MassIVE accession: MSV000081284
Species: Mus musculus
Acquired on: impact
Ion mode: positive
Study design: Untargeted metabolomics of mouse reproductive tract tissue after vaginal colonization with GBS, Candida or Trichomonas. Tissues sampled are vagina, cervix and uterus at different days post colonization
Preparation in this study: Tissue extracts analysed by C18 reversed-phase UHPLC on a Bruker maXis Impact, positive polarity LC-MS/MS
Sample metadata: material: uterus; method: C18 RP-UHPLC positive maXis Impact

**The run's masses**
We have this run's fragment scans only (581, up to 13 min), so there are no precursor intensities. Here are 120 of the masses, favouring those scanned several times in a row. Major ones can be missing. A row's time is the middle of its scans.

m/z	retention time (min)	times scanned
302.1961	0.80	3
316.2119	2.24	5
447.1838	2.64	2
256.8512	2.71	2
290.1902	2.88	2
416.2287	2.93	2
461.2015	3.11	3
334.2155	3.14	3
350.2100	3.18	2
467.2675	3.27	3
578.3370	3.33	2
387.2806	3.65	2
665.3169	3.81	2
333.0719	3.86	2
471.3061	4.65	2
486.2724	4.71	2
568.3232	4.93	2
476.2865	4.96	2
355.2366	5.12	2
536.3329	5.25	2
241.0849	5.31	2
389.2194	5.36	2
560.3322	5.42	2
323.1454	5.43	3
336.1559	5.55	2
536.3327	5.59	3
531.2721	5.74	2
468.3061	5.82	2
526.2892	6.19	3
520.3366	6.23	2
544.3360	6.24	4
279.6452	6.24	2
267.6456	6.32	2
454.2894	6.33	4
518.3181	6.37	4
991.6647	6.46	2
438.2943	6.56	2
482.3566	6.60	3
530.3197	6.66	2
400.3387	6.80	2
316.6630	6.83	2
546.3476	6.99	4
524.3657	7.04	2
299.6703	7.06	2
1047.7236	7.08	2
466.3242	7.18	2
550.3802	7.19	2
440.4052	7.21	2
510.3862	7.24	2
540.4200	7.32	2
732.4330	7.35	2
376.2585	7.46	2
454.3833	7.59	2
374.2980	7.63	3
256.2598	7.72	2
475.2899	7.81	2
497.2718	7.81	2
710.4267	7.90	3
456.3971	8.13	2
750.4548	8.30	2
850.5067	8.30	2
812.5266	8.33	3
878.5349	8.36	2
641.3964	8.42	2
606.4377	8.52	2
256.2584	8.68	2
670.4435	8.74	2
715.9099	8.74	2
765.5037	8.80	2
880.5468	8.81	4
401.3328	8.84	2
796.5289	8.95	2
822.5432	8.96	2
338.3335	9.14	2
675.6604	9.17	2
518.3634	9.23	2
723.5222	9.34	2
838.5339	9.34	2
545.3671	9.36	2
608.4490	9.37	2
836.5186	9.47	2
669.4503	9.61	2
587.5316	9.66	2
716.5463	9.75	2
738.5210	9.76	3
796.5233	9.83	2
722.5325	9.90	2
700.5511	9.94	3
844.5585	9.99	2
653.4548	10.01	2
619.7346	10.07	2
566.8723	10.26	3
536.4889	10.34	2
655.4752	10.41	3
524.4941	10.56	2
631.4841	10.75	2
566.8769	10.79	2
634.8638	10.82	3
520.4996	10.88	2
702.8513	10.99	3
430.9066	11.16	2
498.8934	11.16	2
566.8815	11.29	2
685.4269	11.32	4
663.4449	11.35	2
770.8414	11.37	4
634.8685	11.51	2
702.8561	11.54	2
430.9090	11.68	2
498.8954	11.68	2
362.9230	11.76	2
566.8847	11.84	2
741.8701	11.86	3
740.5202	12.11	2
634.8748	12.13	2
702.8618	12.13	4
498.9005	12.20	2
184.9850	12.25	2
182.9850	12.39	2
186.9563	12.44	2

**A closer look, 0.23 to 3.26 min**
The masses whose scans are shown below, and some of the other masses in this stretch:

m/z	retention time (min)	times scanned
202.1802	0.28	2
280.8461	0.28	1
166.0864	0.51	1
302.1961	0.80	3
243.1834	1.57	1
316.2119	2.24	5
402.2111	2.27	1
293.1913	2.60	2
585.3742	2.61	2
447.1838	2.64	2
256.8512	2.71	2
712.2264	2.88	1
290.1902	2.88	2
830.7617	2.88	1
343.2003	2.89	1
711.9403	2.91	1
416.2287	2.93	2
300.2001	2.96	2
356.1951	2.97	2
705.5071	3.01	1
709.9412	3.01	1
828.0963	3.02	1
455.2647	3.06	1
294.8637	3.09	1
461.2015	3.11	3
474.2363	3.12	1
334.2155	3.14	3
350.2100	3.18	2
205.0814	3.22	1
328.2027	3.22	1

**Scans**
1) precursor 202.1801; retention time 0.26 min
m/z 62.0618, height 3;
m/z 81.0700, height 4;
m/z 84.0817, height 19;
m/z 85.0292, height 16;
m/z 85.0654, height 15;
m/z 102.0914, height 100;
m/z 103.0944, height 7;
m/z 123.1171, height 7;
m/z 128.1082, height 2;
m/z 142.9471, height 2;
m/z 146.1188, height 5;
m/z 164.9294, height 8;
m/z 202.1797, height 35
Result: Ion formula probably C11H24NO2+. A better scan would help confirm this. Confidence 0.70.
Fragment ions:
85.0654: C5H9O+
102.0914: C5H12NO+
123.1171: C9H15+
202.1797: C11H24NO2+ (precursor)
Structure candidates for C11H23NO2 [M+H]+, most likely first:
4-Hydroxy-1-(2-hydroxyethyl)-2,2,6,6-tetramethylpiperidine, CC1(C)CC(O)CC(C)(C)N1CCO 27%
1-(2-hydroxyethyl)-2,2,5,5-tetramethylpiperidin-4-ol, CC1(C)CN(CCO)C(C)(C)CC1O 6%
1-hydroxy-2,2,6-trimethyl-6-propylpiperidin-4-ol, CCCC1(C)CC(O)CC(C)(C)N1O 3%
none of these 64%

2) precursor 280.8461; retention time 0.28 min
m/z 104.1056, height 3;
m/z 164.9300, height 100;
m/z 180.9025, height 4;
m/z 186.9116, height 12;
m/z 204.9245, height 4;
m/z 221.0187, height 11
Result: Likely inorganic or metal-containing ion. Confidence 0.80.

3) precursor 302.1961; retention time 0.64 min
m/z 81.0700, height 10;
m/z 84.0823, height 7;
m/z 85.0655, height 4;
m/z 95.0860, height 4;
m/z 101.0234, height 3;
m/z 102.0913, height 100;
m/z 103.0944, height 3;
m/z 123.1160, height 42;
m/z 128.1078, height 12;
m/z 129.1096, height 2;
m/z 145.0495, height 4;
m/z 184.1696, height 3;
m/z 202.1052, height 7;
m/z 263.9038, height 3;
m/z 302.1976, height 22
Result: Tentatively CC1(C)CC(OC(=O)CCC(=O)O)CC(C)(C)N1CCO (C15H27NO5, [M+H]+). Confidence 0.64.
Fragment ions:
81.0700: C6H9+
85.0655: C5H9O+
102.0913: C5H12NO+
123.1160: C9H15+
202.1052: C9H16NO4+
302.1976: C15H28NO5+ (precursor)
Structure candidates for C15H27NO5 [M+H]+, most likely first:
CC1(C)CC(OC(=O)CCC(=O)O)CC(C)(C)N1CCO 64%
CC1(C)CC(O)CC(C)(C)N1CCOC(=O)CCC(=O)O 5%
CCON1C(C)(C)CC(OC(=O)CCC(=O)O)CC1(C)C 4%
CC(O)N1C(C)(C)CC(OC(=O)CCC(=O)O)CC1(C)C 3%
none of these 24%

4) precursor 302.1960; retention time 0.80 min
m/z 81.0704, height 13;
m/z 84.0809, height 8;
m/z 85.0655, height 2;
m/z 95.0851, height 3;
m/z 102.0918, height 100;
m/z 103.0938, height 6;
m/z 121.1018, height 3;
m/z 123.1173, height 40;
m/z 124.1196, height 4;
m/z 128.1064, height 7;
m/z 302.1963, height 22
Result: Tentatively CC1(C)CC(OC(=O)CCC(=O)O)CC(C)(C)N1CCO (C15H27NO5, [M+H]+). Confidence 0.65.
Fragment ions:
81.0704: C6H9+
84.0809: C5H10N+
102.0918: C5H12NO+
123.1173: C9H15+
128.1064: C7H14NO+
302.1963: C15H28NO5+ (precursor)
Structure candidates for C15H27NO5 [M+H]+, most likely first:
CC1(C)CC(OC(=O)CCC(=O)O)CC(C)(C)N1CCO 65%
CC1(C)CC(O)CC(C)(C)N1CCOC(=O)CCC(=O)O 5%
CCON1C(C)(C)CC(OC(=O)CCC(=O)O)CC1(C)C 4%
CC(O)N1C(C)(C)CC(OC(=O)CCC(=O)O)CC1(C)C 3%
none of these 23%

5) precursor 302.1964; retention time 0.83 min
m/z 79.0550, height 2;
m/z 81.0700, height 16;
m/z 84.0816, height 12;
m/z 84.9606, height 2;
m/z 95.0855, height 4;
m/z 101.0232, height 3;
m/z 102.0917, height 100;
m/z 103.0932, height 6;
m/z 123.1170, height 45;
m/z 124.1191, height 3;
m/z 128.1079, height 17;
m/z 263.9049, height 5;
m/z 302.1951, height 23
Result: Tentatively CC1(C)CC(OC(=O)CCC(=O)O)CC(C)(C)N1CCO (C15H27NO5, [M+H]+). Confidence 0.65.
Fragment ions:
81.0700: C6H9+
95.0855: C7H11+
102.0917: C5H12NO+
123.1170: C9H15+
302.1951: C15H28NO5+ (precursor)
Structure candidates for C15H27NO5 [M+H]+, most likely first:
CC1(C)CC(OC(=O)CCC(=O)O)CC(C)(C)N1CCO 65%
CC1(C)CC(O)CC(C)(C)N1CCOC(=O)CCC(=O)O 5%
CCON1C(C)(C)CC(OC(=O)CCC(=O)O)CC1(C)C 4%
CC(O)N1C(C)(C)CC(OC(=O)CCC(=O)O)CC1(C)C 3%
none of these 23%

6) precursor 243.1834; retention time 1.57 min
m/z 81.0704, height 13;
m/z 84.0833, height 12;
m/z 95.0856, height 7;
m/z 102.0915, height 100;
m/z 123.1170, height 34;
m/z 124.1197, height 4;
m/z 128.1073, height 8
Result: Fragments with one fitting formula: 128.1073 C7H14NO+, 123.1170 C9H15+, 102.0915 C5H12NO+, 95.0856 C7H11+, 81.0704 C6H9+.

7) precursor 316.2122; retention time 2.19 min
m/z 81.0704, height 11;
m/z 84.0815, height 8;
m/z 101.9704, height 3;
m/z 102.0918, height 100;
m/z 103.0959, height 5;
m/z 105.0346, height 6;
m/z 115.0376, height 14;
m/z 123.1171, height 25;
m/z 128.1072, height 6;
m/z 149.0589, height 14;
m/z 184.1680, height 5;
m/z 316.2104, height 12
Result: Likely formula C16H29NO5 ([M+H]+, ion C16H30NO5+). Confidence 0.90. Likely class: Fatty Acyls.
Fragment ions:
81.0704: C6H9+
84.0815: C5H10N+
102.0918: C5H12NO+
115.0376: C5H7O3+
123.1171: C9H15+
128.1072: C7H14NO+
149.0589: C9H9O2+
184.1680: C11H22NO+
316.2104: C16H30NO5+ (precursor)
Structure candidates for C16H29NO5 [M+H]+, most likely first:
COC(=O)CCC(=O)OCCN1C(C)(C)CC(O)CC1(C)C 11%
CC1(C)CC(OC(=O)CCCC(=O)O)CC(C)(C)N1CCO (in silico) 3%
COC(=O)CCC(=O)OC1CC(C)(C)N(CCO)C(C)(C)C1 (in silico) 3%
none of these 83%

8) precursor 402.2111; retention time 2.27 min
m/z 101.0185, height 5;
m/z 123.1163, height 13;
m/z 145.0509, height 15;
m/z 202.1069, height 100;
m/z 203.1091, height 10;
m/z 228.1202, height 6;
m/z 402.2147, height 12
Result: Likely formula C19H31NO8 ([M+H]+, ion C19H32NO8+). Confidence 0.97. Likely class: Carboxylic acids and derivatives.
Fragment ions:
123.1163: C9H15+
145.0509: C9H7NO+•
202.1069: C9H16NO4+
228.1202: C11H18NO4+
402.2147: C19H32NO8+ (precursor)
Structure candidates for C19H31NO8 [M+H]+, most likely first:
CC1(C)CC(OC(=O)CCC(=O)O)CC(C)(C)N1CCOC(=O)CCC(=O)O (in silico) 22%
none of these 78%

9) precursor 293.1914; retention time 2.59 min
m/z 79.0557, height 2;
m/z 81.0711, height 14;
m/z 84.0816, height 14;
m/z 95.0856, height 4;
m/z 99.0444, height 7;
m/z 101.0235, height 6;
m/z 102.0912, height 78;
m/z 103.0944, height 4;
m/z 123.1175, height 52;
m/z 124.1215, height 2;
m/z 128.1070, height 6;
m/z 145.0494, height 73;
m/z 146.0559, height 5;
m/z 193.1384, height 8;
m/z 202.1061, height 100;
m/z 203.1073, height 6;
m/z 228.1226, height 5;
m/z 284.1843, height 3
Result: Fragments with one fitting formula: 128.1070 C7H14NO+.

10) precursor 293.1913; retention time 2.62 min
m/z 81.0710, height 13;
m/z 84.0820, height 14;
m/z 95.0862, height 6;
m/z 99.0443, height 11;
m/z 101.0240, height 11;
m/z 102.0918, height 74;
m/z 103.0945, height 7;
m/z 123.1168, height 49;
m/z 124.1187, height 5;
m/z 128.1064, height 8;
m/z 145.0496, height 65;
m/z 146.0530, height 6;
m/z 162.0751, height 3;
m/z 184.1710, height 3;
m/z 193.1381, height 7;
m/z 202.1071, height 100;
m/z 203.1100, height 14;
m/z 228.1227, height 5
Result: Fragments with one fitting formula: 123.1168 C9H15+, 102.0918 C5H12NO+, 95.0862 C7H11+.

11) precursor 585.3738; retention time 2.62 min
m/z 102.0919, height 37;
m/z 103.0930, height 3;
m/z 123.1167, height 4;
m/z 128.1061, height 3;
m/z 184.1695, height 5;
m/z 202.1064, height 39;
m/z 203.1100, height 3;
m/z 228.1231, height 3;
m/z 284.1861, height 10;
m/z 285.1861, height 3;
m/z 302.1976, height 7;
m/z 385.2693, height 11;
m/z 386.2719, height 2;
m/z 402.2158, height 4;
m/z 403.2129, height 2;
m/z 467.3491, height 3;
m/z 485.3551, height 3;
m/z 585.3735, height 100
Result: Likely formula C30H52N2O9 ([M+H]+, ion C30H53N2O9+). Confidence 0.72.
Fragment ions:
102.0919: C5H12NO+
123.1167: C9H15+
128.1061: C7H14NO+
184.1695: C11H22NO+
202.1064: C9H16NO4+
228.1231: C11H18NO4+
302.1976: C18H26N2O2+•
385.2693: C20H37N2O5+
485.3551: C26H49N2O6+
585.3735: C30H53N2O9+ (precursor)

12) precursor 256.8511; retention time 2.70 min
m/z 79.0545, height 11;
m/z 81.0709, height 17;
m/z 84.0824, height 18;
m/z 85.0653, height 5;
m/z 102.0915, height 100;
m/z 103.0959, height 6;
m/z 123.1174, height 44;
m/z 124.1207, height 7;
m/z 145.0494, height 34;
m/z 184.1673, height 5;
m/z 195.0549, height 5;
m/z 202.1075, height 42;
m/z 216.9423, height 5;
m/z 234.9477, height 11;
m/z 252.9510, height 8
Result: Not annotated.

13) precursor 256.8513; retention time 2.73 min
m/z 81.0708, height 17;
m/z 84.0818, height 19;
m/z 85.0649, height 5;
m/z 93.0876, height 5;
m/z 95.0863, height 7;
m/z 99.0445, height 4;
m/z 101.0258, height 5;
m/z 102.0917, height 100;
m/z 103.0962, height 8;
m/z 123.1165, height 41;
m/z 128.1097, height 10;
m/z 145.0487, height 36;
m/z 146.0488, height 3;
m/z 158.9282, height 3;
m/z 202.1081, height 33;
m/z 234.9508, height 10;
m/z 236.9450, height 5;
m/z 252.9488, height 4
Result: Unassigned.

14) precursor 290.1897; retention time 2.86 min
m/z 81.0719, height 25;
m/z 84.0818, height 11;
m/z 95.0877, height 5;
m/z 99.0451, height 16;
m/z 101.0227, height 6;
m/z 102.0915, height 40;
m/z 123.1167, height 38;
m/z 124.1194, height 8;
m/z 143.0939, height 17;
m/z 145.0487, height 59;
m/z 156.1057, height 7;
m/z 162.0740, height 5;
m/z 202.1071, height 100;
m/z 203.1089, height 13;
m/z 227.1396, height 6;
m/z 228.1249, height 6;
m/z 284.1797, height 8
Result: Fragments with one fitting formula: 123.1167 C9H15+, 102.0915 C5H12NO+.

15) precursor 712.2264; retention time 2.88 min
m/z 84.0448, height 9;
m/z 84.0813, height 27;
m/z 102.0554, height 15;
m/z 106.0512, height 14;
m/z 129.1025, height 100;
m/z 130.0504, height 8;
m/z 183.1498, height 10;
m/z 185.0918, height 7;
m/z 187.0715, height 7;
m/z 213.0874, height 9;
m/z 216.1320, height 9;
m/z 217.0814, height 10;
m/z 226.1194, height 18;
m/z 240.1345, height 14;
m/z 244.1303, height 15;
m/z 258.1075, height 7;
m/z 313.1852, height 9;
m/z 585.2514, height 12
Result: Fragments with one fitting formula: 129.1025 C6H13N2O+, 102.0554 C4H8NO2+, 84.0813 C5H10N+, 84.0448 C4H6NO+. Commonly read as 84.0813 (lysine or pipecolate immonium), though other structures fit.

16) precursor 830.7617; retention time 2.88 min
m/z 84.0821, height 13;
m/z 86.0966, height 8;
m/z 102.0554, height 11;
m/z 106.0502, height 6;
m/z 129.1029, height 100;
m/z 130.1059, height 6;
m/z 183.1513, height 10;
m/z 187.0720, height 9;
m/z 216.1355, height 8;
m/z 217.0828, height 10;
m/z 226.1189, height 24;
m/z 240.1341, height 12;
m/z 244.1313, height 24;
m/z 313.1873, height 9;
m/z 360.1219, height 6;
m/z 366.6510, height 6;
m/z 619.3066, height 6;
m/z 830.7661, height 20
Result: Fragments with one fitting formula: 106.0502 C3H8NO3+, 102.0554 C4H8NO2+, 86.0966 C5H12N+.

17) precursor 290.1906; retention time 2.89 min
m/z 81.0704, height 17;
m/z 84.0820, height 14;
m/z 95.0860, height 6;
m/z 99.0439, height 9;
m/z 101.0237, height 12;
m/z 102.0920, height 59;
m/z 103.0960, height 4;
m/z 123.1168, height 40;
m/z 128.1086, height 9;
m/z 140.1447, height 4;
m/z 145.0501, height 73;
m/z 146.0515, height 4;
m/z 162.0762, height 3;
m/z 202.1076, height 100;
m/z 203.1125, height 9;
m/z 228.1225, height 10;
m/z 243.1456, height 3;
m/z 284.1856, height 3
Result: Fragments with one fitting formula: 123.1168 C9H15+, 102.0920 C5H12NO+, 95.0860 C7H11+, 81.0704 C6H9+.

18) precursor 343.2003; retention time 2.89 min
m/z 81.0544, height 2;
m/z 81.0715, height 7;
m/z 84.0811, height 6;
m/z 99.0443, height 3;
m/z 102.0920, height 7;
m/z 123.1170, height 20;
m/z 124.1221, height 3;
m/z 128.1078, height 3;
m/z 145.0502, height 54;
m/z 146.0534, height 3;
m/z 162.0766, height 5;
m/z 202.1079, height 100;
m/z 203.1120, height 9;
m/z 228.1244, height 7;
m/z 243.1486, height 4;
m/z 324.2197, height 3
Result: Fragments with one fitting formula: 123.1170 C9H15+, 102.0920 C5H12NO+, 84.0811 C5H10N+.

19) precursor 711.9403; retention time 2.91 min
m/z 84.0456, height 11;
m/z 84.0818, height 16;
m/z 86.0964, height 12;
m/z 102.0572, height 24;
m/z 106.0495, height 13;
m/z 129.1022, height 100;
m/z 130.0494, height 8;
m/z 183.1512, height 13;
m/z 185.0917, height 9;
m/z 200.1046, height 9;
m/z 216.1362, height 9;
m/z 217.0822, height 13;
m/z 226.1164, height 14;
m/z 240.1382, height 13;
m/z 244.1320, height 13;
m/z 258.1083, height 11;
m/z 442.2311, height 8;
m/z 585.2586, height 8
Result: Fragments with one fitting formula: 130.0494 C5H8NO3+, 129.1022 C6H13N2O+, 106.0495 C3H8NO3+, 86.0964 C5H12N+.

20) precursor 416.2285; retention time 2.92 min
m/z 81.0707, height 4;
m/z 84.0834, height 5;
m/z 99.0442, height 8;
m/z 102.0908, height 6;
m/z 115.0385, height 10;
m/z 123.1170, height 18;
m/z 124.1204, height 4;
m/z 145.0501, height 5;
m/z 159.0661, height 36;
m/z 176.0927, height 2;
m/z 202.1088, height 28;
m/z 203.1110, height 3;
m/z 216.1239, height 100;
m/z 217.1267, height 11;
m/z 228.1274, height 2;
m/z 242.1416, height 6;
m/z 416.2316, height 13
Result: Ion formula probably C20H34NO8+. A better scan would help confirm this.

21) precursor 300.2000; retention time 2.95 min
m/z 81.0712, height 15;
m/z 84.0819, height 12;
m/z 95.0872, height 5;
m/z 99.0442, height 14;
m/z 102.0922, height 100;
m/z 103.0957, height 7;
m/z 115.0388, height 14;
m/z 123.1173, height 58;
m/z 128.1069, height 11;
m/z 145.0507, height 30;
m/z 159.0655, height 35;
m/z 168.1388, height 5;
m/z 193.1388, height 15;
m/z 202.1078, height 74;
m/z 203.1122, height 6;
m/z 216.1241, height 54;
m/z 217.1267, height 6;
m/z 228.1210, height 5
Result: Reads as magnesium adduct ion (MgC12H31NO4Na+). Confidence 0.56.

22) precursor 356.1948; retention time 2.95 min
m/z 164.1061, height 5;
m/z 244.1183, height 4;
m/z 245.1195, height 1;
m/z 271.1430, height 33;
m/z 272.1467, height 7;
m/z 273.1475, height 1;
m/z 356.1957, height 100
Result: Formula candidates: C20H26N3O3+ 0.72. The first would be C20H25N3O3 as [M+H]+. Assuming C20H26N3O3+: assigned product ions: 271.1430 C16H19N2O2+, 164.1061 C10H14NO+.

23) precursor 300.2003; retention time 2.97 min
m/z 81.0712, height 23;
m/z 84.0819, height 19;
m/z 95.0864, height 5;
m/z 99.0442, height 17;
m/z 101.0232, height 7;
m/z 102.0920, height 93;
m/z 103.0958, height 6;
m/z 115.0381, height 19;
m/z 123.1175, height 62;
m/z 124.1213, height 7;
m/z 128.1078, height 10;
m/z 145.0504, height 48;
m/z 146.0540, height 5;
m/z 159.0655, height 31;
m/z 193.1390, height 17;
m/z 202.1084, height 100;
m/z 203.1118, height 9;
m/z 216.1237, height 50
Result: Ion formula probably C12H30NO7+. The call may need more than this one scan.

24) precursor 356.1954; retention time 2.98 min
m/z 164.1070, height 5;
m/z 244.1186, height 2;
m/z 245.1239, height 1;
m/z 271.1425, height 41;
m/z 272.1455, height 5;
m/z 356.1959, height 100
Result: Fragments with one fitting formula: 164.1070 C10H14NO+. Formula candidates: C20H26N3O3+ 0.24.

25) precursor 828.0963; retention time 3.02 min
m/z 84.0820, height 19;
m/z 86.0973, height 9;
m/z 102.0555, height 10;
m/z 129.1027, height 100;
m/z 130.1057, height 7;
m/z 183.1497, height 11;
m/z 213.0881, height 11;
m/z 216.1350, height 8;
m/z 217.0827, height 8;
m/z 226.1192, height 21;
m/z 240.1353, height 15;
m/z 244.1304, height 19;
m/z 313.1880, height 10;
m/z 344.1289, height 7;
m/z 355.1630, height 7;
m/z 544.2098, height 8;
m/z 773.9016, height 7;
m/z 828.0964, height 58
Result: Fragments with one fitting formula: 129.1027 C6H13N2O+, 102.0555 C4H8NO2+.

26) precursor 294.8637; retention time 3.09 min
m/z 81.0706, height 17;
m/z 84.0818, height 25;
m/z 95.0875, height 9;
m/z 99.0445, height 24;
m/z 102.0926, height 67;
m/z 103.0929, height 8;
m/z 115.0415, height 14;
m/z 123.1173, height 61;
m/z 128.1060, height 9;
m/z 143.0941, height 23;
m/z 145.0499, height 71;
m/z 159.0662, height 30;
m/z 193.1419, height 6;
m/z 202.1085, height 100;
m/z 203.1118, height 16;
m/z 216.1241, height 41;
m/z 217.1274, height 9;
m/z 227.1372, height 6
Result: Fragments with one fitting formula: 81.0706 C6H9+.

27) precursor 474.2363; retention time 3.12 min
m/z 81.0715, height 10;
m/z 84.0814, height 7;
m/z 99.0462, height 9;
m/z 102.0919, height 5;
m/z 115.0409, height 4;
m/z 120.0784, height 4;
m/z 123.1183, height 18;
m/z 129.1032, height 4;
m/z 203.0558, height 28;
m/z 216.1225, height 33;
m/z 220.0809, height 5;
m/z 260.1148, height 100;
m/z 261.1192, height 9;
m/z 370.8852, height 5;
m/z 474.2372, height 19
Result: Fragments with one fitting formula: 102.0919 C5H12NO+, 84.0814 C5H10N+.

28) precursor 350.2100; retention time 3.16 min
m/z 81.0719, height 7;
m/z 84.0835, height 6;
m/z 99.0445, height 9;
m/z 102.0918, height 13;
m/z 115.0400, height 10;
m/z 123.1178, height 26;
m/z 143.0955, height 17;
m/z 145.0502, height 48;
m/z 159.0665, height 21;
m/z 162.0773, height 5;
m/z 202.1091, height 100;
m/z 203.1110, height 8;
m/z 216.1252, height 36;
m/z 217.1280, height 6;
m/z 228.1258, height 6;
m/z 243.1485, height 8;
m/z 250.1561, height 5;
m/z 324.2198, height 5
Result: Fragments with one fitting formula: 102.0918 C5H12NO+, 99.0445 C5H7O2+.

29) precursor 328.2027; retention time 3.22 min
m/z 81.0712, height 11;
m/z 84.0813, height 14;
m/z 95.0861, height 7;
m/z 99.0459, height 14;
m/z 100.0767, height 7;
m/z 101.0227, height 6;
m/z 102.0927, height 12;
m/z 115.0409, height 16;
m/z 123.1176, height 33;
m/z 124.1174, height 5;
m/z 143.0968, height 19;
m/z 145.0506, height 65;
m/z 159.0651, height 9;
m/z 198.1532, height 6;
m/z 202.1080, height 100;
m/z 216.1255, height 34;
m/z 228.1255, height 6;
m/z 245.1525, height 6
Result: Fragments with one fitting formula: 101.0227 C4H5O3+, 95.0861 C7H11+, 84.0813 C5H10N+.

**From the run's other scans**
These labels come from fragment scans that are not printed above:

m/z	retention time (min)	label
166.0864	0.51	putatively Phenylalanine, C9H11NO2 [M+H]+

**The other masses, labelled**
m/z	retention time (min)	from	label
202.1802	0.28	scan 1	tentatively C11H24NO2+
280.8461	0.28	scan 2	probably an inorganic or metal-containing ion
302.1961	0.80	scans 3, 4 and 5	tentatively CC1(C)CC(OC(=O)CCC(=O)O)CC(C)(C)N1CCO, C15H27NO5 [M+H]+, usually a lab contaminant
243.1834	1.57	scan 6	unassigned
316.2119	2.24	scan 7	probably C16H29NO5 [M+H]+
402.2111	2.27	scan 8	probably C19H31NO8 [M+H]+
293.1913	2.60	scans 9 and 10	unassigned
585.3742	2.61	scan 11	probably C30H52N2O9 [M+H]+
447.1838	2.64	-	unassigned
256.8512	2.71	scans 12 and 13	unassigned
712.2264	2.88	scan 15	unassigned
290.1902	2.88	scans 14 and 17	unassigned
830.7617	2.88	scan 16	unassigned
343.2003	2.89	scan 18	unassigned
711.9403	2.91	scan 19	unassigned
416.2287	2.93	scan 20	tentatively C20H34NO8+
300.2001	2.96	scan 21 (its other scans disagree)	probably a magnesium adduct ion
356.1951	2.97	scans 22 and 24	unassigned
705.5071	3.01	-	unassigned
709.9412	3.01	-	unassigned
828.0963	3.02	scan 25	unassigned
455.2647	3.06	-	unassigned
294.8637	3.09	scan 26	unassigned
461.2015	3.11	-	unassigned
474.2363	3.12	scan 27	unassigned
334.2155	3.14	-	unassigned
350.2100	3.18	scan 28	unassigned
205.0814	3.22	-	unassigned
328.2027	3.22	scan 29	unassigned